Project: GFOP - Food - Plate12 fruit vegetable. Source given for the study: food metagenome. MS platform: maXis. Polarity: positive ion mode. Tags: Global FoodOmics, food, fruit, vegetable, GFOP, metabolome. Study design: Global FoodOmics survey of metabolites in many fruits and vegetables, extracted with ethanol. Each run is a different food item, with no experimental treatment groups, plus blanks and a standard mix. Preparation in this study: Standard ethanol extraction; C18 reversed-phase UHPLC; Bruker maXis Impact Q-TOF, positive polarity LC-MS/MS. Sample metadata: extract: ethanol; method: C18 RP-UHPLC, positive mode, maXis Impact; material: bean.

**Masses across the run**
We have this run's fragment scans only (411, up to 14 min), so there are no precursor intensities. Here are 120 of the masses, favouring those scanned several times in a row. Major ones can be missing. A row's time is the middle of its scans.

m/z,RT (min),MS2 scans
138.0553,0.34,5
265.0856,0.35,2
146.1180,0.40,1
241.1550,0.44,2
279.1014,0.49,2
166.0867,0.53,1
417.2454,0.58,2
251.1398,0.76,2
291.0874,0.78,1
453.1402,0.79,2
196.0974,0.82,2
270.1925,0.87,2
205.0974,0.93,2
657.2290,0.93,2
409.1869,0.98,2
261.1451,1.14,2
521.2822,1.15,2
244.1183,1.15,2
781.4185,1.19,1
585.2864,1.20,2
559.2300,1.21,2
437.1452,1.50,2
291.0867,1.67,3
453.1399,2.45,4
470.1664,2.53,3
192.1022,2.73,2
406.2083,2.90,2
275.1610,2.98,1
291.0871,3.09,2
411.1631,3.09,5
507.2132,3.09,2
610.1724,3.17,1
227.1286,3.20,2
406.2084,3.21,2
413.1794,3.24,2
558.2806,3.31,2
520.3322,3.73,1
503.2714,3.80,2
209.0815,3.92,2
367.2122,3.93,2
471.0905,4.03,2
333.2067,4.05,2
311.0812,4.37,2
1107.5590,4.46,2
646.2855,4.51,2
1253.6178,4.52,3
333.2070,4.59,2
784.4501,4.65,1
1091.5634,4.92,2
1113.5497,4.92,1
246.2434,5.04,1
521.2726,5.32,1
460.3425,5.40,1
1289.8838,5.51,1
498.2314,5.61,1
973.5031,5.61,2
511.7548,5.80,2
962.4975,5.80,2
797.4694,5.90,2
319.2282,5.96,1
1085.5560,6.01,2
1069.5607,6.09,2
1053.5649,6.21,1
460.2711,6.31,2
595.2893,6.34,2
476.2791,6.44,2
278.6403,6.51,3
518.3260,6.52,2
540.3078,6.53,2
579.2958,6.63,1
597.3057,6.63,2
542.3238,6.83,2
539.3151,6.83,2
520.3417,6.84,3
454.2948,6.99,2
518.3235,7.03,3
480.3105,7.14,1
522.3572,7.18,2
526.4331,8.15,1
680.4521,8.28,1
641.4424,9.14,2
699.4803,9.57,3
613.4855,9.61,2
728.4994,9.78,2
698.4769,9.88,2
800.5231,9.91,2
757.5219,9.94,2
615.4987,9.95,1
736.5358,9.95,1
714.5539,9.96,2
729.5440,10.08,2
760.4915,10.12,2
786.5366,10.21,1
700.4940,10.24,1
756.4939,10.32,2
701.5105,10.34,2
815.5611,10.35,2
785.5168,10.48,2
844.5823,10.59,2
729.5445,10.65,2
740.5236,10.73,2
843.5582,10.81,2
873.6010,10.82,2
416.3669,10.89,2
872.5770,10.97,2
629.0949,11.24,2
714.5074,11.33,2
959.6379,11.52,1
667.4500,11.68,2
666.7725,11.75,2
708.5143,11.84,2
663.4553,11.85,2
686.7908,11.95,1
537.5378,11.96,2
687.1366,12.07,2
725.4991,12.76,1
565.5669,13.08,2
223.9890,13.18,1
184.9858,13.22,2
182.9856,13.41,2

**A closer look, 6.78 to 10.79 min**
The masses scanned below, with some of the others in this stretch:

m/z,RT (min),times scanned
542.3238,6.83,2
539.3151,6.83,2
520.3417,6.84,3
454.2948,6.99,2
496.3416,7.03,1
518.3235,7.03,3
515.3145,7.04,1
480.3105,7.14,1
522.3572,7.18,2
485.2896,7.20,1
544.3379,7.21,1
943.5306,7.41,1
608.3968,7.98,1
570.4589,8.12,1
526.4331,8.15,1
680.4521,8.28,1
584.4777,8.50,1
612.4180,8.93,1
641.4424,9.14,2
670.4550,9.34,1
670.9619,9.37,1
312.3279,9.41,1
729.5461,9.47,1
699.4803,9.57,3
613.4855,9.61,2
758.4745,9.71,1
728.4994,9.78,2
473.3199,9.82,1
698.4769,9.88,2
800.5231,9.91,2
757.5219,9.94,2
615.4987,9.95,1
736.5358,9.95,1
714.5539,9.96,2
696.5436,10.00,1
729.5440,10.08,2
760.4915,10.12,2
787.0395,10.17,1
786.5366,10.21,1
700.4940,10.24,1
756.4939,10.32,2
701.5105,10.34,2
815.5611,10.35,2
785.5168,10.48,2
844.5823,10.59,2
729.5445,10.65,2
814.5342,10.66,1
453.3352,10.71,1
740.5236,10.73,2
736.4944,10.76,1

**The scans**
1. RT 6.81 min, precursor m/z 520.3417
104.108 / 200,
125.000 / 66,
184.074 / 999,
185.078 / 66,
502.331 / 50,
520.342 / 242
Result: LPC 18:2, C26H50NO7P, [M+H]+; lysophosphatidylcholine by its class-specific fragments.
Annotated peaks: 104.108 C5H14NO+ | 125.000 C2H6O4P+ | 184.074 C5H15NO4P+ | 502.331 C26H49NO6P+ loss of H2O | 520.342 precursor

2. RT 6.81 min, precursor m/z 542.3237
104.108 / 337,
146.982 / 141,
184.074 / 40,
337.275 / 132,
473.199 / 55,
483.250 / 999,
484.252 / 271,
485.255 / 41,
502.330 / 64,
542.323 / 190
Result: Appears at about the same time as scan 1, and together they fit one molecule, C26H50NO7P, as [M+H]+ there and [M+Na]+ here. The ion is then C26H50NNaO7P+.
Annotated peaks: 104.108 C5H14NO+ | 146.982 C2H5NaO4P+ | 337.275 C21H37O3+ | 483.250 C23H41NaO7P+ loss of C3H9N

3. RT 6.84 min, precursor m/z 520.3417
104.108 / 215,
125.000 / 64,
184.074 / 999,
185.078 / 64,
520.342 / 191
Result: Lipid: LPC 18:2 (C26H50NO7P, [M+H]+).
Annotated peaks: 104.108 C5H14NO+ | 125.000 C2H6O4P+ | 184.074 C5H15NO4P+ | 520.342 precursor

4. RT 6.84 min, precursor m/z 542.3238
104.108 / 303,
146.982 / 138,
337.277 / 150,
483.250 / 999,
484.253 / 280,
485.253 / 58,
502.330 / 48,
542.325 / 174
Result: Appears at about the same time as scan 1, and together they fit one molecule, C26H50NO7P, as [M+H]+ there and [M+Na]+ here. So this ion is probably C26H50NNaO7P+.
Annotated peaks: 104.108 C5H14NO+ | 146.982 C2H5NaO4P+ | 483.250 C23H41NaO7P+ loss of C3H9N | 542.325 precursor

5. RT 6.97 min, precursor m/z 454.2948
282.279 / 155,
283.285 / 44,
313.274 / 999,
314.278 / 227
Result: Level 3: LPE 16:0 | C21H44NO7P | [M+H]+.
Annotated peaks: 282.279 C18H36NO+ | 313.274 C19H37O3+

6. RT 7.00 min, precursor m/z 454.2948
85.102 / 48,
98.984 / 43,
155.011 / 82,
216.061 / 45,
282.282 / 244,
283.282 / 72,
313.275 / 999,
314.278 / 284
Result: LPE 16:0, C21H44NO7P, [M+H]+; lysophosphatidylethanolamine by its class-specific fragments.
Annotated peaks: 85.102 C6H13+ | 98.984 H4O4P+ | 155.011 C3H8O5P+ | 313.275 C19H37O3+

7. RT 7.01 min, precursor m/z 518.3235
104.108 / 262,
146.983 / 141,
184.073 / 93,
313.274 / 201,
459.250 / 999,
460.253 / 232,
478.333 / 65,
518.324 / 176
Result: Level 3: C24H50NO7P | [M+Na]+ | LPC 16:0 or isomer. Branching and the place of the chain on the backbone are not determined. (lysophosphatidylcholine).
Annotated peaks: 104.108 C5H14NO+ | 146.983 C2H5NaO4P+ | 313.274 C19H37O3+ | 459.250 C21H41NaO7P+ loss of C3H9N | 518.324 precursor

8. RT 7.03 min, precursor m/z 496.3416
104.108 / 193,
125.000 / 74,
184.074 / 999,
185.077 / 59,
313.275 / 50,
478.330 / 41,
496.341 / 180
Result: Elutes with scan 7, and the two masses fit one molecule, C24H50NO7P, as [M+Na]+ there and [M+H]+ here. lysophosphatidylcholine; LPC 16:0; C24H50NO7P; [M+H]+.
Annotated peaks: 104.108 C5H14NO+ | 125.000 C2H6O4P+ | 184.074 C5H15NO4P+ | 313.275 C19H37O3+ | 478.330 C24H49NO6P+ loss of H2O | 496.341 precursor

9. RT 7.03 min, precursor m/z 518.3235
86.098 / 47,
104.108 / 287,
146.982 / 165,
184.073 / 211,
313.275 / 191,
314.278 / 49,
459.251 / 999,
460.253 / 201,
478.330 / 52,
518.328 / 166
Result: Elutes with scan 8, and the two masses fit one molecule, C24H50NO7P, as [M+H]+ there and [M+Na]+ here. [M+Na]+ of C24H50NO7P. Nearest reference: LPC 16:0; the fit is partial. Compound class: lysophosphatidylcholine.
Annotated peaks: 104.108 C5H14NO+ | 146.982 C2H5NaO4P+ | 313.275 C19H37O3+ | 459.251 C21H41NaO7P+ loss of C3H9N | 518.328 precursor

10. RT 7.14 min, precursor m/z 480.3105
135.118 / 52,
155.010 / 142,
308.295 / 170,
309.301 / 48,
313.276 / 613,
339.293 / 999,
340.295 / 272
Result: Lipid: LPE 18:1 (C23H46NO7P, [M+H]+).
Annotated peaks: 135.118 C10H15+ | 155.010 C3H8O5P+ | 308.295 C20H38NO+ | 313.276 C19H37O3+

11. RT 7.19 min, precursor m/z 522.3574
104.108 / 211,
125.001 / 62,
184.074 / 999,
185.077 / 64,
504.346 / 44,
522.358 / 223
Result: lysophosphatidylcholine; LPC 18:1; C26H52NO7P; [M+H]+.
Annotated peaks: 104.108 C5H14NO+ | 125.001 C2H6O4P+ | 184.074 C5H15NO4P+ | 504.346 C26H51NO6P+ loss of H2O | 522.358 precursor

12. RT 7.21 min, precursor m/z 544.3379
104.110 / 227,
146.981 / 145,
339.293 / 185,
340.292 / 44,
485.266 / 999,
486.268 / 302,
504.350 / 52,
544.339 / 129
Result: Comes out with scan 11, and the two masses fit one molecule, C26H52NO7P, as [M+H]+ there and [M+Na]+ here. So this ion is probably C26H52NNaO7P+.
Annotated peaks: 146.981 C2H5NaO4P+ | 339.293 C24H37N+• | 485.266 C23H43NaO7P+ loss of C3H9N | 544.339 precursor

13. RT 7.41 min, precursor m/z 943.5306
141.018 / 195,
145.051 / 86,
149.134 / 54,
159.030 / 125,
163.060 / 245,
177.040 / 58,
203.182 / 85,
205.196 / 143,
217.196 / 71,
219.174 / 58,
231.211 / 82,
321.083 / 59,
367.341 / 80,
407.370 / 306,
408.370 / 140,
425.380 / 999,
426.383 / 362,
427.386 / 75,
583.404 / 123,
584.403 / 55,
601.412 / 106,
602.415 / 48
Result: Likely formula C48H78O18 ([M+H]+, ion C48H79O18+). (p = 0.97).
Annotated peaks: 141.018 C6H5O4+ | 145.051 C6H9O4+ | 159.030 C6H7O5+ | 163.060 C6H11O5+ | 177.040 C6H9O6+ | 205.196 C15H25+ | 217.196 C16H25+ | 219.174 C15H23O+ | 231.211 C17H27+ | 321.083 C12H17O10+ | 407.370 C30H47+ | 425.380 C30H49O+ | 601.412 C36H57O7+

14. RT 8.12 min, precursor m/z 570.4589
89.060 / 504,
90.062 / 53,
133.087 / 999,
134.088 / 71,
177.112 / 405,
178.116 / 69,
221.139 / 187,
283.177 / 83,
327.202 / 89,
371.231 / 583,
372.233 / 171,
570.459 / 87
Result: Likely formula C29H60O9 ([M+NH4]+, ion C29H64NO9+). (p = 0.95). Likely class: Organooxygen compounds.
Structure candidates for C29H60O9 [M+NH4]+, most likely first: CCCCCCCCCCCC(C)OCCOCCOCCOCCOCCOCCOCCOCCO: 0.26 | CCCCCCCCCCCCCOCCOCCOCCOCCOCCOCCOCCOCCO: 0.14 | CCCCCCCCCCC(CC)OCCOCCOCCOCCOCCOCCOCCOCCO (in silico): 0.04 | CCCCCCC(CCCCCC)OCCOCCOCCOCCOCCOCCOCCOCCO (in silico): 0.03 | something else: 0.53
Annotated peaks: 89.060 C4H9O2+ | 133.087 C6H13O3+ | 177.112 C8H17O4+ | 221.139 C10H21O5+ | 283.177 C12H27O7+ | 327.202 C14H31O8+ | 371.231 C16H35O9+ | 570.459 precursor

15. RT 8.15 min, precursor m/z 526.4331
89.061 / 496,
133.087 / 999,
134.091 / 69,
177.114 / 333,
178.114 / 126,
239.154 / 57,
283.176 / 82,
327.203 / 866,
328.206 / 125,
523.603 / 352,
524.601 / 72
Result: Likely formula C27H56O8 ([M+NH4]+, ion C27H60NO8+). (p = 0.95). Likely class: Organooxygen compounds.
Structure candidates for C27H56O8 [M+NH4]+, most likely first: CCCCCCCCCCCCCOCCOCCOCCOCCOCCOCCOCCO: 0.19 | CCCCCCCCCCCC(C)OCCOCCOCCOCCOCCOCCOCCO (in silico): 0.10 | something else: 0.71
Annotated peaks: 283.176 C12H27O7+ | 327.203 C14H31O8+

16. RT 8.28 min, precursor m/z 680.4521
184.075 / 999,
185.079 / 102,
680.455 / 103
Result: Ion formula C34H67NO10P+; adduct and structure open. (p = 0.99). Likely class: Glycerophospholipids.
Annotated peaks: 184.075 C5H15NO4P+ | 680.455 precursor

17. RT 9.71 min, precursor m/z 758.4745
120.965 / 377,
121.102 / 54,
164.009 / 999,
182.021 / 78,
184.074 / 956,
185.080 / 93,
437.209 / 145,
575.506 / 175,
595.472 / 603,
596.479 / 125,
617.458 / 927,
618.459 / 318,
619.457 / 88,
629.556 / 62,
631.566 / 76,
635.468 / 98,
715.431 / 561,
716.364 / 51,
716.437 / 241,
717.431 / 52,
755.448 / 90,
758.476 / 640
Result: Ion formula C41H70NNaO8P+; adduct and structure open. (p = 0.92). Likely class: Glycerophospholipids.
Annotated peaks: 121.102 C9H13+ | 164.009 C2H8NNaO4P+ | 715.431 C39H65NaO8P+ loss of C2H5N | 758.476 precursor

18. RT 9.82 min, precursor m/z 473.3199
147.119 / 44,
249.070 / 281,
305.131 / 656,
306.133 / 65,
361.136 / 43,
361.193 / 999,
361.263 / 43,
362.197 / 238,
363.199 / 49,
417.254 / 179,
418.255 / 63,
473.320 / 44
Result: Likely formula C29H45O3P ([M+H]+, ion C29H46O3P+). (p = 0.94). Likely class: Benzene and substituted derivatives.
Structure candidates for C29H45O3P [M+H]+, most likely first: CC(C)(C)c1ccc(OP(C)(=O)Oc2ccc(C(C)(C)C)cc2C(C)(C)C)c(C(C)(C)C)c1: 0.25 | bis(2,4-ditert-butylphenyl) methyl phosphite, COP(Oc1ccc(C(C)(C)C)cc1C(C)(C)C)Oc1ccc(C(C)(C)C)cc1C(C)(C)C: 0.14 | Cc1cc(C(C)(C)C)c(OP(O)Oc2ccc(C(C)(C)C)cc2C(C)(C)C)c(C(C)(C)C)c1: 0.11 | something else: 0.50
Annotated peaks: 305.131 C17H22O3P+ | 361.193 C21H30O3P+ | 417.254 C25H38O3P+ loss of C4H8 | 473.320 precursor

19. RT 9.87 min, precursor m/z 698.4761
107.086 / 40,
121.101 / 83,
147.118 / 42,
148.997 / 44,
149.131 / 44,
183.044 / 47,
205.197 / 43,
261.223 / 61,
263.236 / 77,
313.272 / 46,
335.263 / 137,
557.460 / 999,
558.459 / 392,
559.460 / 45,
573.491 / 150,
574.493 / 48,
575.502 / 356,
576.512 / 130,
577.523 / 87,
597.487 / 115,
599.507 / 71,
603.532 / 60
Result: [M+H]+ of PE 33:4, C38H68NO8P (rule-based lipid annotation). Sum composition; the individual chains are not resolved.
Annotated peaks: 107.086 C8H11+ | 121.101 C9H13+ | 147.118 C11H15+ | 183.044 C12H7O2+ | 261.223 C18H29O+ | 335.263 C24H33N+• | 557.460 C36H61O4+ | 573.491 C37H65O4+ | 575.502 C37H67O4+ | 576.512 C37H68O4+• | 577.523 C37H69O4+

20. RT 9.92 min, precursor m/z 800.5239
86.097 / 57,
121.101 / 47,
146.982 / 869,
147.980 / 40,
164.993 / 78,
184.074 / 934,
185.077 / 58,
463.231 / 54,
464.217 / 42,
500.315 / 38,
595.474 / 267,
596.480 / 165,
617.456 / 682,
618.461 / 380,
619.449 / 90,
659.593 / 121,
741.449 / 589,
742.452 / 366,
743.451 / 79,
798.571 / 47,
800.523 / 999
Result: Ion formula C44H76NNaO8P+; adduct and structure open. (p = 0.98). Likely class: Glycerophospholipids.
Annotated peaks: 86.097 C5H12N+ | 121.101 C9H13+ | 146.982 C2H5NaO4P+ | 147.980 C3H3NO4P+ | 164.993 C2H7NaO5P+ | 464.217 C22H36NNaO6P+ | 741.449 C41H67NaO8P+ loss of C3H9N | 742.452 C41H68NaO8P+• | 800.523 precursor

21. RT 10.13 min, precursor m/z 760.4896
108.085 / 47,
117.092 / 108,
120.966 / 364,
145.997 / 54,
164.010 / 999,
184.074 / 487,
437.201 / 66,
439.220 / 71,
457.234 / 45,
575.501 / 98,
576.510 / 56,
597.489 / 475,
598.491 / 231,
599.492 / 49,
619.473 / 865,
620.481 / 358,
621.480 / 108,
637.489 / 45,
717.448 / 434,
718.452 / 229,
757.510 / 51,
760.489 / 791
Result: Ion formula C41H72NNaO8P+; adduct and structure open. (p = 0.98). Likely class: Glycerophospholipids.
Annotated peaks: 117.092 C6H13O2+ | 164.010 C2H8NNaO4P+ | 717.448 C39H67NaO8P+ loss of C2H5N | 760.489 precursor

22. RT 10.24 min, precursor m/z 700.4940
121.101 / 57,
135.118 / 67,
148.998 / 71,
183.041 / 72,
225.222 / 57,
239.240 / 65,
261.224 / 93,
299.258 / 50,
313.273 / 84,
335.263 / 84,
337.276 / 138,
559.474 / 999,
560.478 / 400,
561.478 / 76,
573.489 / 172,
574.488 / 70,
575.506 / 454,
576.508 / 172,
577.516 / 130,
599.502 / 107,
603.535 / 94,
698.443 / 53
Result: PE 33:3, C38H70NO8P, [M+H]+; phosphatidylethanolamine by its class-specific fragments.
Annotated peaks: 121.101 C9H13+ | 135.118 C10H15+ | 183.041 C5H12O5P+ | 225.222 C15H29O+ | 261.224 C18H29O+ | 299.258 C18H35O3+ | 313.273 C19H37O3+ | 337.276 C21H37O3+ | 559.474 C36H63O4+ | 573.489 C37H65O4+ | 575.506 C37H67O4+

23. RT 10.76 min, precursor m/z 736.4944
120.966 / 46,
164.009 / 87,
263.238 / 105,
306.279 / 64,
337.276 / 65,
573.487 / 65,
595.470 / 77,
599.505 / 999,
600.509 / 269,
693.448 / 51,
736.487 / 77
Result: Likely formula C39H72NO8P ([M+Na]+, ion C39H72NNaO8P+). (p = 0.97). Likely class: Glycerophospholipids.
Annotated peaks: 164.009 C2H8NNaO4P+ | 263.238 C18H31O+ | 337.276 C21H37O3+ | 595.470 C37H64NaO4+ | 693.448 C37H67NaO8P+ loss of C2H5N | 736.487 precursor

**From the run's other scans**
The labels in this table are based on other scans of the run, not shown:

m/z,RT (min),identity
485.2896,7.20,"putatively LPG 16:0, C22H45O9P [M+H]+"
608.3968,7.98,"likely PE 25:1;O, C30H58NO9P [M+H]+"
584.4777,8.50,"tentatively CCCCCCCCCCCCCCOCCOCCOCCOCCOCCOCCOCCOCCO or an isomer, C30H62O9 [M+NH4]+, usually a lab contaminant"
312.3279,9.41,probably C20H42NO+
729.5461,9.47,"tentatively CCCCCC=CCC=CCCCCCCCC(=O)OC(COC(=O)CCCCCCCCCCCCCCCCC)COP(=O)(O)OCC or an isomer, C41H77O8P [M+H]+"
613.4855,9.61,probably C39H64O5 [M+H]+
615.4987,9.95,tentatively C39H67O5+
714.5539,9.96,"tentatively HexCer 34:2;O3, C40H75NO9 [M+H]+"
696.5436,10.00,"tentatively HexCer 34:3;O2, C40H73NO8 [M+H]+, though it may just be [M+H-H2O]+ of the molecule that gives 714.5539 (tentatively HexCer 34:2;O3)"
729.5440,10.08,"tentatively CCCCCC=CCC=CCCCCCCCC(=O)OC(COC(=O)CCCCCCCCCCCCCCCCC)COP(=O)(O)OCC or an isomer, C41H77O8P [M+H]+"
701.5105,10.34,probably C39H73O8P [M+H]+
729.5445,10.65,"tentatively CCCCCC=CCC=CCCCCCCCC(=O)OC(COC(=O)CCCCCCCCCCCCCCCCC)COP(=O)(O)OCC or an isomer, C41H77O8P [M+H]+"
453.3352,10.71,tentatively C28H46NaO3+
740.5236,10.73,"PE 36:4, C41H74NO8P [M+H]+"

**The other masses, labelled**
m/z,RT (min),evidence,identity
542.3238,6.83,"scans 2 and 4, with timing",probably [M+Na]+ of the molecule that gives 520.3417 (LPC 18:2)
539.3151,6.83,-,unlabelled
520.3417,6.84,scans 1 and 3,"LPC 18:2, C26H50NO7P [M+H]+"
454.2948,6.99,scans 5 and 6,"LPE 16:0, C21H44NO7P [M+H]+"
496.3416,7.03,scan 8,"LPC 16:0, C24H50NO7P [M+H]+"
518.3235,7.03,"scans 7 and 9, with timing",probably [M+Na]+ of the molecule that gives 496.3416 (LPC 16:0)
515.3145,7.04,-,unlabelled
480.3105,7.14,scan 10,"LPE 18:1, C23H46NO7P [M+H]+"
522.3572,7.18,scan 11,"LPC 18:1, C26H52NO7P [M+H]+"
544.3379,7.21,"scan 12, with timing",probably [M+Na]+ of the molecule that gives 522.3572 (LPC 18:1)
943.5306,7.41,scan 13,probably C48H78O18 [M+H]+
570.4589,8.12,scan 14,probably C29H60O9 [M+NH4]+
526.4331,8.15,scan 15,probably C27H56O8 [M+NH4]+
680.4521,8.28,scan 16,C34H67NO10P+
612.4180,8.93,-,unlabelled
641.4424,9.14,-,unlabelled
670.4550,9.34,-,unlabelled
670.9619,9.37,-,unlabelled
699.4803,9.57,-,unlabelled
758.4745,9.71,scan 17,C41H70NNaO8P+
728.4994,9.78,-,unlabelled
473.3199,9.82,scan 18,probably C29H45O3P [M+H]+
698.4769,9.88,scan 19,"PE 33:4, C38H68NO8P [M+H]+"
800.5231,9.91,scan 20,C44H76NNaO8P+
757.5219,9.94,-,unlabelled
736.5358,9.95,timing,probably [M+Na]+ of the molecule that gives 714.5539 (tentatively HexCer 34:2;O3)
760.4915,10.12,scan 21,C41H72NNaO8P+
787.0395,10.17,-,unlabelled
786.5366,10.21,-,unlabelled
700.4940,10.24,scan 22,"PE 33:3, C38H70NO8P [M+H]+"
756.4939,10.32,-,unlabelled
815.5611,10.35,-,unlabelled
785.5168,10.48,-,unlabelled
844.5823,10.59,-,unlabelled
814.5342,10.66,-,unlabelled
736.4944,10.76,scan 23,probably C39H72NO8P [M+Na]+

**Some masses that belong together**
- At 6.84 min, 2 masses probably come from one molecule, LPC 18:2 (C26H50NO7P): 520.3417 [M+H]+ and 542.3238 [M+Na]+.
- At 7.03 min, 2 masses probably come from one molecule, LPC 16:0 (C24H50NO7P): 496.3416 [M+H]+ and 518.3235 [M+Na]+.
- At 7.18 min, 2 masses probably come from one molecule, LPC 18:1 (C26H52NO7P): 522.3572 [M+H]+ and 544.3379 [M+Na]+.
- At 9.96 min, 2 masses probably come from one molecule, tentatively HexCer 34:2;O3 (C40H75NO9): 714.5539 [M+H]+ and 736.5358 [M+Na]+.